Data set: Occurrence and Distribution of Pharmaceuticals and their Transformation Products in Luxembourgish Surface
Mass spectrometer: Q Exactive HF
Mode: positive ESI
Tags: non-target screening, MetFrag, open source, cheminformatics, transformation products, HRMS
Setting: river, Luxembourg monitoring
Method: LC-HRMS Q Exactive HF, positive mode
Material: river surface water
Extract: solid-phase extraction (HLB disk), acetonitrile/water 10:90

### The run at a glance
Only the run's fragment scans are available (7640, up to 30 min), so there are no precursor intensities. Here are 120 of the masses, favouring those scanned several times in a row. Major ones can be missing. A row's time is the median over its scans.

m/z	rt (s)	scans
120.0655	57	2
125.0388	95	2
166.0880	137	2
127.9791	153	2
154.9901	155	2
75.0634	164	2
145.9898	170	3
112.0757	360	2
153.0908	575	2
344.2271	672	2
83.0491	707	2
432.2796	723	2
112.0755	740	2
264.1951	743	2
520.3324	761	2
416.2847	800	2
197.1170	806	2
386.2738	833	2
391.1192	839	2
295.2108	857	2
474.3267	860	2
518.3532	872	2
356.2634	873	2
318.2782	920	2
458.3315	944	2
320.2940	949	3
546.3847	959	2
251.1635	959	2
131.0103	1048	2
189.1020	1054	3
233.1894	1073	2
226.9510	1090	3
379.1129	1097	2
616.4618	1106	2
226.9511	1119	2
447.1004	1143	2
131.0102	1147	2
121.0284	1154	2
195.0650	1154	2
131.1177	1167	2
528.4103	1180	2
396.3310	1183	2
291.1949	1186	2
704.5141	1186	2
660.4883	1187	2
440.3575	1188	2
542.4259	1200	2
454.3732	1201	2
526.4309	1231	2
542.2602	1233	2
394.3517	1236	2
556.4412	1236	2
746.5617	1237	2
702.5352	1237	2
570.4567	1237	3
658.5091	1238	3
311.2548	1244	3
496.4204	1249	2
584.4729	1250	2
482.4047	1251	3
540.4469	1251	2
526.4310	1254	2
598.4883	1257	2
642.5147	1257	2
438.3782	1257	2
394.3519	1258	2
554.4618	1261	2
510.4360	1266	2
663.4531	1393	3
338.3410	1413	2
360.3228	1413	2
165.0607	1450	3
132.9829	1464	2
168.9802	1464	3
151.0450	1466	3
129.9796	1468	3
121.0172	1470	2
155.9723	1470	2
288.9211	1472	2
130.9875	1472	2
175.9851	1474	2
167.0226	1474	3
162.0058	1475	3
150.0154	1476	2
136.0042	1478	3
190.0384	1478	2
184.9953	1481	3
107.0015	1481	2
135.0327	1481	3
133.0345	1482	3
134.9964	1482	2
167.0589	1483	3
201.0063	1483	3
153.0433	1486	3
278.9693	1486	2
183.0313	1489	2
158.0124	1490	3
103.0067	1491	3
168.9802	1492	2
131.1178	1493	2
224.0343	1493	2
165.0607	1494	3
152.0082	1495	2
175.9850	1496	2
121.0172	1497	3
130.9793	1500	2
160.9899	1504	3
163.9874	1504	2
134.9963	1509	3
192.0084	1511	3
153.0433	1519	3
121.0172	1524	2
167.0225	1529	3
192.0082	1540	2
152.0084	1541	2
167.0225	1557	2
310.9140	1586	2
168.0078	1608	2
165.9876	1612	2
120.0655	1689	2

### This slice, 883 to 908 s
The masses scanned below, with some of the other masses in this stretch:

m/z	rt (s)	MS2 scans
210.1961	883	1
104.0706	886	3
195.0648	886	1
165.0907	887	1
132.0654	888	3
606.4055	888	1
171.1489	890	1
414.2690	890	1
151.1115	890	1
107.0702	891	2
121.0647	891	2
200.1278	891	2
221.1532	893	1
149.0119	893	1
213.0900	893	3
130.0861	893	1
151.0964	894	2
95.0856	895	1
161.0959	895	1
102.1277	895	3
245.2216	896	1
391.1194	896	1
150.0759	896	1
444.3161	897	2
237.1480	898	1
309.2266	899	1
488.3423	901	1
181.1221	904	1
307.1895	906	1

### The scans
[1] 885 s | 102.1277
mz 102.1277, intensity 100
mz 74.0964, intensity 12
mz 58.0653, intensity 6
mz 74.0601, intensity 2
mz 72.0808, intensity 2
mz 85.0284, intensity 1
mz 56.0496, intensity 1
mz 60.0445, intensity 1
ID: Likely Triethylamine, CCN(CC)CC (C6H15N, [M+H]+).
Peak formulas, by exact mass:
- 58.0653 C3H8N+ (C3H8 lost)
- 72.0808 C4H10N+ (C2H6 lost)
- 74.0964 C4H12N+ (C2H4 lost)
- 102.1277 precursor
Candidates for C6H15N [M+H]+, with the chance of each:
- Triethylamine, CCN(CC)CC, p=0.77
- none of these, p=0.23

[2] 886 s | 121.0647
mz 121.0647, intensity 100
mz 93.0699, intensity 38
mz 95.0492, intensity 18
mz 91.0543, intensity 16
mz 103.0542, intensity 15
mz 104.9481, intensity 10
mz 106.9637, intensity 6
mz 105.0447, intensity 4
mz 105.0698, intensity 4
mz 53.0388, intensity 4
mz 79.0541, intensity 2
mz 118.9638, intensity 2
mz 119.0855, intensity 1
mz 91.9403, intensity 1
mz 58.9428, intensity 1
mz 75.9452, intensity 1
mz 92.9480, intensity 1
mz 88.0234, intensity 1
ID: Ion formula C8H9O+; adduct and structure open.
Peak formulas, by exact mass:
- 53.0388 C4H5+ (C4H4O lost)
- 79.0541 C6H7+ (C2H2O lost)
- 91.0543 C7H7+ (CH2O lost)
- 93.0699 C7H9+ (CO lost)
- 95.0492 C6H7O+ (C2H2 lost)
- 103.0542 C8H7+ (H2O lost)
- 121.0647 precursor

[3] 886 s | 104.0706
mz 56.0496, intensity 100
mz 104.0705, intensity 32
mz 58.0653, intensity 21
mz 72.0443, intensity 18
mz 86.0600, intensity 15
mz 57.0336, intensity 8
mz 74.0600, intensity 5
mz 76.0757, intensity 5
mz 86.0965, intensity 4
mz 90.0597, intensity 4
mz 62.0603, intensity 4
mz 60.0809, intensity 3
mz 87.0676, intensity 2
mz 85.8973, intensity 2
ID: Ion formula C4H10NO2+; adduct and structure open.
Peak formulas, by exact mass:
- 56.0496 C3H6N+ (CH4O2 lost)
- 57.0336 C3H5O+ (CH5NO lost)
- 58.0653 C3H8N+ (CH2O2 lost)
- 72.0443 C3H6NO+ (CH4O lost)
- 74.0600 C3H8NO+ (CH2O lost)
- 76.0757 C3H10NO+ (CO lost)
- 86.0600 C4H8NO+ (H2O lost)
- 104.0705 precursor

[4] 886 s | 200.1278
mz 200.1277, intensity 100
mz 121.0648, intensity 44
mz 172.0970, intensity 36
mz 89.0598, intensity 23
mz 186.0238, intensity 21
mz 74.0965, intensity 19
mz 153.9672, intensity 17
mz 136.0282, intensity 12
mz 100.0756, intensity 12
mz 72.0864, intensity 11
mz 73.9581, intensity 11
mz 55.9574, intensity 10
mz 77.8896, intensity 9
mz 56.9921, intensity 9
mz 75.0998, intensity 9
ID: Tentative composition C10H18NO3+.
Peak formulas, by exact mass:
- 74.0965 C4H12N+
- 89.0598 C4H9O2+
- 100.0756 C5H10NO+
- 121.0648 C8H9O+
- 172.0970 C8H14NO3+ (C2H4 lost)
- 200.1277 precursor

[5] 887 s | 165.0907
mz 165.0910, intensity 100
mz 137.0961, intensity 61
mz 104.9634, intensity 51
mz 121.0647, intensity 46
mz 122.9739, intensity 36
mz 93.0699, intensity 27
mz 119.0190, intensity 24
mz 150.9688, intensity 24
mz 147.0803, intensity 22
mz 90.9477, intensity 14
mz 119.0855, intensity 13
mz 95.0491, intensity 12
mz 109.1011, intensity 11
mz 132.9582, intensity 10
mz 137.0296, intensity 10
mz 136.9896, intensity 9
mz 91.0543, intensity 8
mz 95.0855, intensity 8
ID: Ion formula C10H13O2+; adduct and structure open. Possibly formed in the source.
Peak formulas, by exact mass:
- 91.0543 C7H7+ (C3H6O2 lost)
- 93.0699 C7H9+ (C3H4O2 lost)
- 95.0491 C6H7O+ (C4H6O lost)
- 95.0855 C7H11+ (C3H2O2 lost)
- 109.1011 C8H13+ (C2O2 lost)
- 119.0855 C9H11+ (CH2O2 lost)
- 121.0647 C8H9O+ (C2H4O lost)
- 137.0961 C9H13O+ (CO lost)
- 147.0803 C10H11O+ (H2O lost)
- 165.0910 precursor

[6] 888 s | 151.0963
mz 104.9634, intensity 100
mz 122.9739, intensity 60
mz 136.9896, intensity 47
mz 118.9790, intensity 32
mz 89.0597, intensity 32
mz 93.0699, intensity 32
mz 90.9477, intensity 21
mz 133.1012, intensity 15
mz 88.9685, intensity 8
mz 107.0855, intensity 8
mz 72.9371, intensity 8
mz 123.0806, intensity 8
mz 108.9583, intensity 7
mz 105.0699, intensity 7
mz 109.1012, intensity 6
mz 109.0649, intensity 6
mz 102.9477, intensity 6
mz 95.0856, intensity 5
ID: C6H15O4+; most likely C6H14O4 as [M+H]+. No structure assigned. Much of the strong signal is not assigned to this ion.

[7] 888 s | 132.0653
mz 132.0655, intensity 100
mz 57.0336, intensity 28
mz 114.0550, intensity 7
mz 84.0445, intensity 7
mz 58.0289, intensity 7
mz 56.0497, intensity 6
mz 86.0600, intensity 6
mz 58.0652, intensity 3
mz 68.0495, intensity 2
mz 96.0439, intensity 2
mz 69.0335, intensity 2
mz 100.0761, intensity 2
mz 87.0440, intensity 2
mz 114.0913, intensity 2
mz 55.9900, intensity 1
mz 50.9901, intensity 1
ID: C5H10NO3+; most likely C5H9NO3 as [M+H]+. No structure assigned.
Peak formulas, by exact mass:
- 56.0497 C3H6N+ (C2H4O3 lost)
- 57.0336 C3H5O+ (C2H5NO2 lost)
- 58.0289 C2H4NO+ (C3H6O2 lost)
- 58.0652 C3H8N+ (C2H2O3 lost)
- 68.0495 C4H6N+ (CH2O2 + H2O lost)
- 69.0335 C4H5O+ (CH5NO2 lost)
- 84.0445 C4H6NO+ (CH4O2 lost)
- 86.0600 C4H8NO+ (CH2O2 lost)
- 87.0440 C4H7O2+ (CH3NO lost)
- 96.0439 C5H6NO+ (2 H2O lost)
- 114.0550 C5H8NO2+ (H2O lost)
- 132.0655 precursor

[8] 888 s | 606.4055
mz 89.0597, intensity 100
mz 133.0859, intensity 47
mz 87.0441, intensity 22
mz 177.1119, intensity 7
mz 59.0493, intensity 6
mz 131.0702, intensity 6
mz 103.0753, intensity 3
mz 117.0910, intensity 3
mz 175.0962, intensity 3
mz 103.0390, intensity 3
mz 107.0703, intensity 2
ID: C27H60NO13+; most likely C27H56O13 as [M+NH4]+. No structure assigned.
Peak formulas, by exact mass:
- 59.0493 C3H7O+
- 87.0441 C4H7O2+
- 89.0597 C4H9O2+
- 131.0702 C6H11O3+
- 133.0859 C6H13O3+
- 177.1119 C8H17O4+

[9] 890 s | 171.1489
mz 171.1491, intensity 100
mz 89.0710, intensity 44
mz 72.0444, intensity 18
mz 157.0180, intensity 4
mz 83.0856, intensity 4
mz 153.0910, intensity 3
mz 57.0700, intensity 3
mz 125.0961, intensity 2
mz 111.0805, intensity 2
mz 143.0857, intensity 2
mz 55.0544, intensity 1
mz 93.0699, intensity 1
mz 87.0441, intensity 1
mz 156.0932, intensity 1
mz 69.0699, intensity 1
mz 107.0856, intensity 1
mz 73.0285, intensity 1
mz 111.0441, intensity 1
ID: [M+H]+ of C9H18N2O; best candidate, uncertain: 3-Cyclohexyl-1,1-dimethylurea, CN(C)C(=O)NC1CCCCC1.
Peak formulas, by exact mass:
- 57.0700 C4H9+
- 72.0444 C3H6NO+ (C6H13N lost)
- 83.0856 C6H11+ (C3H8N2O lost)
- 89.0710 C3H9N2O+ (C6H10 lost)
- 125.0961 C8H13O+ (CH6N2 lost)
- 171.1491 precursor
Candidates for C9H18N2O [M+H]+, with the chance of each:
- 3-Cyclohexyl-1,1-dimethylurea, CN(C)C(=O)NC1CCCCC1, p=0.64
- none of these, p=0.36

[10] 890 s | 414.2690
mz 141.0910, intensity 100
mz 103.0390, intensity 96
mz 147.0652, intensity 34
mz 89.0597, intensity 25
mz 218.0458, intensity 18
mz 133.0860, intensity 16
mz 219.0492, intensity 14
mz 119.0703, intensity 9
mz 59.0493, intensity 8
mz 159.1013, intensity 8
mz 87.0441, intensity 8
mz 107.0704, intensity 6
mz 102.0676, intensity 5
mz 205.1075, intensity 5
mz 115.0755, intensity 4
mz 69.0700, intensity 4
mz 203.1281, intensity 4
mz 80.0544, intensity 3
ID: C18H40NO9+; most likely C18H36O9 as [M+NH4]+. No structure assigned.
Peak formulas, by exact mass:
- 59.0493 C3H7O+
- 69.0700 C5H9+
- 87.0441 C4H7O2+
- 89.0597 C4H9O2+
- 103.0390 C4H7O3+
- 107.0704 C4H11O3+
- 115.0755 C6H11O2+
- 119.0703 C5H11O3+
- 133.0860 C6H13O3+
- 141.0910 C8H13O2+
- 147.0652 C6H11O4+
- 159.1013 C8H15O3+
- 205.1075 C9H17O5+
- 219.0492 C8H11O7+
Candidates for C18H36O9 [M+NH4]+, with the chance of each:
- CC(C)(C)OC(=O)COCCOCCOCCOCCOCCOCCO, p=0.21
- CCCCOC(=O)COCCOCCOCCOCCOCCOCCO, p=0.13
- none of these, p=0.66

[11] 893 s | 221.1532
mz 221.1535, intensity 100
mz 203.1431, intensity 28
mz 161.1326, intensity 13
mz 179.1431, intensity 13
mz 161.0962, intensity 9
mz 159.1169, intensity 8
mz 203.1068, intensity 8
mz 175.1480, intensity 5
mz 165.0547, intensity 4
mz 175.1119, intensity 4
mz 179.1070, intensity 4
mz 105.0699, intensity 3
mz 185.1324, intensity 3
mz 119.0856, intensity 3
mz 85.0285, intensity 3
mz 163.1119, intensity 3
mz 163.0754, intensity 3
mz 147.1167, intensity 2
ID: Ion formula C14H21O2+; adduct and structure open.
Peak formulas, by exact mass:
- 85.0285 C4H5O2+
- 105.0699 C8H9+
- 119.0856 C9H11+
- 147.1167 C11H15+ (C3H6O2 lost)
- 159.1169 C12H15+ (C2H6O2 lost)
- 161.0962 C11H13O+ (C3H8O lost)
- 161.1326 C12H17+ (C2H4O2 lost)
- 163.0754 C10H11O2+ (C4H10 lost)
- 163.1119 C11H15O+ (C3H6O lost)
- 175.1119 C12H15O+ (C2H6O lost)
- 175.1480 C13H19+ (CH2O2 lost)
- 179.1070 C11H15O2+ (C3H6 lost)
- 179.1431 C12H19O+ (C2H2O lost)
- 185.1324 C14H17+ (2 H2O lost)
- 203.1431 C14H19O+ (H2O lost)
- 221.1535 precursor

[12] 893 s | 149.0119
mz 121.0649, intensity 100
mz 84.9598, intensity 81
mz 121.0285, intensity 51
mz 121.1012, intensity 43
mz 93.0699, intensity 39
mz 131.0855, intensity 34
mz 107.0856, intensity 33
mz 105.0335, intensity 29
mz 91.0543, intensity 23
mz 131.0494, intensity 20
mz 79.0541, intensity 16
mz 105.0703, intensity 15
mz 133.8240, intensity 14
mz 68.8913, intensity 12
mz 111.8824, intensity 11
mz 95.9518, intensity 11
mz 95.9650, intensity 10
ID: Not annotated.

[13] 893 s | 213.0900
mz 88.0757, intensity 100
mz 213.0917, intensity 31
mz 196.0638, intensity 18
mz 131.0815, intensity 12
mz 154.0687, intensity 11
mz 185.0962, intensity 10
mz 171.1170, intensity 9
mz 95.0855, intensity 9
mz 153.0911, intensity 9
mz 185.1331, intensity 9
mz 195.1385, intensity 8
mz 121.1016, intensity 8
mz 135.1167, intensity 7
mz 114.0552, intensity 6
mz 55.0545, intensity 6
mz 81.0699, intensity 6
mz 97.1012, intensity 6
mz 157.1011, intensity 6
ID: Tentative composition C12H14NaO2+. This ion alone may not settle the call.

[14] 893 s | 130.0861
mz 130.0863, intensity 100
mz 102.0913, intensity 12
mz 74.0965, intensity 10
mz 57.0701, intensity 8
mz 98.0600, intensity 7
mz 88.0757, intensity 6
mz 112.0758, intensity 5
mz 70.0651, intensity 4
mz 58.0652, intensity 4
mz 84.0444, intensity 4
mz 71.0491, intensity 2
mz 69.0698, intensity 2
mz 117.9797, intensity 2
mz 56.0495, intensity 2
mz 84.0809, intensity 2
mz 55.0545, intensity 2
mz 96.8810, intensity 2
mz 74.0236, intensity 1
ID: Ion formula C6H12NO2+; adduct and structure open.
Peak formulas, by exact mass:
- 55.0545 C4H7+ (C2H5NO2 lost)
- 56.0495 C3H6N+ (C3H6O2 lost)
- 57.0701 C4H9+ (C2H3NO2 lost)
- 58.0652 C3H8N+ (C3H4O2 lost)
- 69.0698 C5H9+ (CH3NO2 lost)
- 70.0651 C4H8N+ (C2H4O2 lost)
- 71.0491 C4H7O+ (C2H5NO lost)
- 74.0236 C2H4NO2+ (C4H8 lost)
- 74.0965 C4H12N+ (C2O2 lost)
- 84.0444 C4H6NO+ (C2H6O lost)
- 84.0809 C5H10N+ (CH2O2 lost)
- 88.0757 C4H10NO+ (C2H2O lost)
- 98.0600 C5H8NO+ (CH4O lost)
- 102.0913 C5H12NO+ (CO lost)
- 112.0758 C6H10NO+ (H2O lost)
- 130.0863 precursor

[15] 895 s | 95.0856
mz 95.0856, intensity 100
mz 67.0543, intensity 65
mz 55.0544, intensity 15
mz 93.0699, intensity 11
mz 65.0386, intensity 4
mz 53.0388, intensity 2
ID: Ion formula C7H11+; adduct and structure open.
Peak formulas, by exact mass:
- 55.0544 C4H7+ (C3H4 lost)
- 65.0386 C5H5+ (C2H6 lost)
- 67.0543 C5H7+ (C2H4 lost)
- 95.0856 precursor
Candidates for C7H12O [M+H-H2O]+, with the chance of each:
- 2E,4Z-Heptadien-1-ol, CCC=CC=CCO, p=0.11
- none of these, p=0.89

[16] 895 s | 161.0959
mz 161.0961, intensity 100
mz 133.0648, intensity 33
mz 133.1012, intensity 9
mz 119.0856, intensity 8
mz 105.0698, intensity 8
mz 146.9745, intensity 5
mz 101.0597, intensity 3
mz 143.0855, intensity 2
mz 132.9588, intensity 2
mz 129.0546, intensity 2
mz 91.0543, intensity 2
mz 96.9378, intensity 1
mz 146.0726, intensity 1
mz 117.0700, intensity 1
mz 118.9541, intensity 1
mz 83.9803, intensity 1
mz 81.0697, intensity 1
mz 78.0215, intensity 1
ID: Ion formula C11H13O+; adduct and structure open.
Peak formulas, by exact mass:
- 91.0543 C7H7+ (C4H6O lost)
- 105.0698 C8H9+ (C3H4O lost)
- 119.0856 C9H11+ (C2H2O lost)
- 133.0648 C9H9O+ (C2H4 lost)
- 133.1012 C10H13+ (CO lost)
- 143.0855 C11H11+ (H2O lost)
- 161.0961 precursor

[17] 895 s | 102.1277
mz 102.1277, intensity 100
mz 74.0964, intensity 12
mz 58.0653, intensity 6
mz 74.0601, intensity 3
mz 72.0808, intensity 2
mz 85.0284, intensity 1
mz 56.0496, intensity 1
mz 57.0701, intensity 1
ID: Likely Triethylamine, CCN(CC)CC (C6H15N, [M+H]+).
Peak formulas, by exact mass:
- 57.0701 C4H9+ (C2H7N lost)
- 58.0653 C3H8N+ (C3H8 lost)
- 72.0808 C4H10N+ (C2H6 lost)
- 74.0964 C4H12N+ (C2H4 lost)
- 102.1277 precursor
Candidates for C6H15N [M+H]+, with the chance of each:
- Triethylamine, CCN(CC)CC, p=0.76
- none of these, p=0.24

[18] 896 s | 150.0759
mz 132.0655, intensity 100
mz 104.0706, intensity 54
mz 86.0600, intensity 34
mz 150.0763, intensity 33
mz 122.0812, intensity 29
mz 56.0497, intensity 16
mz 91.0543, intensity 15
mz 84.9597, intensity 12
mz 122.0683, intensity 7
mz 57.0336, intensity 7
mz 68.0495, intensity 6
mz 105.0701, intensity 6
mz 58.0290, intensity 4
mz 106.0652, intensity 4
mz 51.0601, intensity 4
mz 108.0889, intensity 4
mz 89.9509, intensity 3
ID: C5H12NO4+; most likely C5H11NO4 as [M+H]+. No structure assigned.
Peak formulas, by exact mass:
- 56.0497 C3H6N+ (C2H6O4 lost)
- 57.0336 C3H5O+ (C2H7NO3 lost)
- 58.0290 C2H4NO+ (C3H8O3 lost)
- 68.0495 C4H6N+
- 86.0600 C4H8NO+ (CH2O2 + H2O lost)
- 104.0706 C4H10NO2+ (CH2O2 lost)
- 122.0812 C4H12NO3+ (CO lost)
- 132.0655 C5H10NO3+ (H2O lost)
- 150.0763 precursor
Candidates for C5H11NO4 [M+H]+, with the chance of each:
- N-[1,3-dihydroxy-2-(hydroxymethyl)propan-2-yl]formamide, O=CNC(CO)(CO)CO, p=0.48
- N-(2,3,4-trihydroxybutyl)formamide, O=CNCC(O)C(O)CO, p=0.10
- none of these, p=0.42

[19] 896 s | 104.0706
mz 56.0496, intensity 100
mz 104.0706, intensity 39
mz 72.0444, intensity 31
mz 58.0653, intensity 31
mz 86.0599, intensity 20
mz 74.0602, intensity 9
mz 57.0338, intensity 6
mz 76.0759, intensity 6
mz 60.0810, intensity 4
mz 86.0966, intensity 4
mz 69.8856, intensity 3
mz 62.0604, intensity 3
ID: Ion formula C4H10NO2+; adduct and structure open. Possibly formed in the source.
Peak formulas, by exact mass:
- 56.0496 C3H6N+ (CH4O2 lost)
- 57.0338 C3H5O+ (CH5NO lost)
- 58.0653 C3H8N+ (CH2O2 lost)
- 60.0810 C3H10N+ (CO2 lost)
- 72.0444 C3H6NO+ (CH4O lost)
- 74.0602 C3H8NO+ (CH2O lost)
- 76.0759 C3H10NO+ (CO lost)
- 86.0599 C4H8NO+ (H2O lost)
- 104.0706 precursor

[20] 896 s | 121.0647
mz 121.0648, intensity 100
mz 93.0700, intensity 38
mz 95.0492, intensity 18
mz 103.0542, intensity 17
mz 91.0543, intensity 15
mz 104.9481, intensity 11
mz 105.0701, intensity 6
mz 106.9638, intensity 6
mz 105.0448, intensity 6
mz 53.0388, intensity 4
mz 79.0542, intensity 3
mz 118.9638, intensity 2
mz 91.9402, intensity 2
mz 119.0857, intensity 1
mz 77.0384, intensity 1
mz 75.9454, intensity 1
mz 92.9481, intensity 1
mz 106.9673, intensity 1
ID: Ion formula C8H9O+; adduct and structure open.
Peak formulas, by exact mass:
- 53.0388 C4H5+ (C4H4O lost)
- 79.0542 C6H7+ (C2H2O lost)
- 91.0543 C7H7+ (CH2O lost)
- 93.0700 C7H9+ (CO lost)
- 95.0492 C6H7O+ (C2H2 lost)
- 103.0542 C8H7+ (H2O lost)
- 121.0648 precursor

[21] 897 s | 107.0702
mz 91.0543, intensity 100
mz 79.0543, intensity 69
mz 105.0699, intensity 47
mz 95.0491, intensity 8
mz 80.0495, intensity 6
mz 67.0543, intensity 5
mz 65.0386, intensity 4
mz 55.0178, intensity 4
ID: Ion formula C4H11O3+; adduct and structure open. This scan alone may not settle the call.

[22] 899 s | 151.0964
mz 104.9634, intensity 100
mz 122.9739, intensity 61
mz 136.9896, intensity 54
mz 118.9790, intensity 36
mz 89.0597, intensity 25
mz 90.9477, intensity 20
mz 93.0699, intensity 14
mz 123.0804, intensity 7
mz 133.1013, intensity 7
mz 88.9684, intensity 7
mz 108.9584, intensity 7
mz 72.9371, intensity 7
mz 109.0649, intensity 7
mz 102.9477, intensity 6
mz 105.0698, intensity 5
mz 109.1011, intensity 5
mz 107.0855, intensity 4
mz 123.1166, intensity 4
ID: C6H15O4+; most likely C6H14O4 as [M+H]+. No structure assigned. Much of the strong signal is not assigned to this ion.

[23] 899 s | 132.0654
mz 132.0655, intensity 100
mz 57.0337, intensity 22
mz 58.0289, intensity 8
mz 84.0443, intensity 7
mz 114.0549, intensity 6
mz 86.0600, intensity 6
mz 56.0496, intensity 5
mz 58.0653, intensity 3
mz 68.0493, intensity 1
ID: Level 3: related to the [M+H]+ ion of threonine, CC(O)C(N)C(=O)O, with +C (+12.0000 Da). Ion C5H10NO3+, neutral C5H9NO3. The formula is firmer than the structure.
Peak formulas, by exact mass:
- 56.0496 C3H6N+ (C2H4O3 lost)
- 57.0337 C3H5O+ (C2H5NO2 lost)
- 58.0289 C2H4NO+ (C3H6O2 lost)
- 58.0653 C3H8N+ (C2H2O3 lost)
- 68.0493 C4H6N+ (CH2O2 + H2O lost)
- 84.0443 C4H6NO+ (CH4O2 lost)
- 86.0600 C4H8NO+ (CH2O2 lost)
- 114.0549 C5H8NO2+ (H2O lost)
- 132.0655 precursor

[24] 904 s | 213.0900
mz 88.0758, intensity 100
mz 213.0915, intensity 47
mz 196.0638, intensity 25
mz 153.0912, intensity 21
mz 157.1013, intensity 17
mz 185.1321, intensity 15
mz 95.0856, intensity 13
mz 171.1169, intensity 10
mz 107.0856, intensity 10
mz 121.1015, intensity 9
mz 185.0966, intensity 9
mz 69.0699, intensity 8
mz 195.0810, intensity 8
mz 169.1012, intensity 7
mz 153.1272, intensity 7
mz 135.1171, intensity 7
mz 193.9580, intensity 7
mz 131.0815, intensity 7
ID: Mass differences fit NH3 to 196.0638. Small ions: 169.1012 C13H13+, 157.1013 C12H13+, 135.1171 C10H15+, 121.1015 C9H13+, 107.0856 C8H11+, 95.0856 C7H11+, 88.0758 C4H10NO+, 69.0699 C5H9+.

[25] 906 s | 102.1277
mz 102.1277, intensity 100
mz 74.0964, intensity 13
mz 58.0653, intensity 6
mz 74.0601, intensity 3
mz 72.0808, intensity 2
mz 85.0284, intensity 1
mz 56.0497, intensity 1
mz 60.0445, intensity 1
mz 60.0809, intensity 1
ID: Likely Triethylamine, CCN(CC)CC (C6H15N, [M+H]+).
Peak formulas, by exact mass:
- 58.0653 C3H8N+ (C3H8 lost)
- 60.0809 C3H10N+ (C3H6 lost)
- 72.0808 C4H10N+ (C2H6 lost)
- 74.0964 C4H12N+ (C2H4 lost)
- 102.1277 precursor
Candidates for C6H15N [M+H]+, with the chance of each:
- Triethylamine, CCN(CC)CC, p=0.76
- none of these, p=0.24

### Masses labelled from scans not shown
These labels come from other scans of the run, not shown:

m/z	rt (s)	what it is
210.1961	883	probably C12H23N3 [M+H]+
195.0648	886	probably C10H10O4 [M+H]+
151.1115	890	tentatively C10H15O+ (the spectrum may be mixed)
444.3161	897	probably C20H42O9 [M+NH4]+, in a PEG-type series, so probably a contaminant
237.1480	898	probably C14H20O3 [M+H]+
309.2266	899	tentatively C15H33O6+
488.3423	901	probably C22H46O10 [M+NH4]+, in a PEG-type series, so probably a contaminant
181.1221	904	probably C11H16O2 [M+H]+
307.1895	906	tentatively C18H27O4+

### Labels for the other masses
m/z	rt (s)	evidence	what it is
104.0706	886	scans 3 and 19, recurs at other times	C4H10NO2+ (perhaps background, or a peak's tail)
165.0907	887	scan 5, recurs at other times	C10H13O2+ (perhaps background, or a peak's tail)
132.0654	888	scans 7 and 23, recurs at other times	probably C5H9NO3 [M+H]+ (perhaps background, or a peak's tail)
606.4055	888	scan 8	probably C27H56O13 [M+NH4]+, in a PEG-type series, so probably a contaminant
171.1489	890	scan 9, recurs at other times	tentatively 3-Cyclohexyl-1,1-dimethylurea, C9H18N2O [M+H]+ (perhaps background, or a peak's tail)
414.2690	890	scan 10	probably C18H36O9 [M+NH4]+
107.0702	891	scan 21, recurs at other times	probably C4H11O3+ (perhaps background, or a peak's tail)
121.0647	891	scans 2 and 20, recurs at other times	C8H9O+ (perhaps background, or a peak's tail)
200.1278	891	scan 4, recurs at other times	tentatively C10H18NO3+ (perhaps background, or a peak's tail)
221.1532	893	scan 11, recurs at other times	C14H21O2+ (perhaps background, or a peak's tail)
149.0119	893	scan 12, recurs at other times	unassigned (perhaps background, or a peak's tail)
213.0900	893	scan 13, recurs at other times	tentatively C12H14NaO2+ (perhaps background, or a peak's tail)
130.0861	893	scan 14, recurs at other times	C6H12NO2+ (perhaps background, or a peak's tail)
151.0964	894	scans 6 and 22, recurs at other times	probably C6H14O4 [M+H]+ (the spectrum may be mixed) (perhaps background, or a peak's tail)
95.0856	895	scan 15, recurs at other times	C7H11+ (perhaps background, or a peak's tail)
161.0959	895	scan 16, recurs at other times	C11H13O+ (perhaps background, or a peak's tail)
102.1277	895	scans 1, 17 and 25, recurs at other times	likely Triethylamine, C6H15N [M+H]+, usually a lab contaminant (perhaps background, or a peak's tail)
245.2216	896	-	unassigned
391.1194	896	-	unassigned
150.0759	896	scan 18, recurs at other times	probably C5H11NO4 [M+H]+ (perhaps background, or a peak's tail)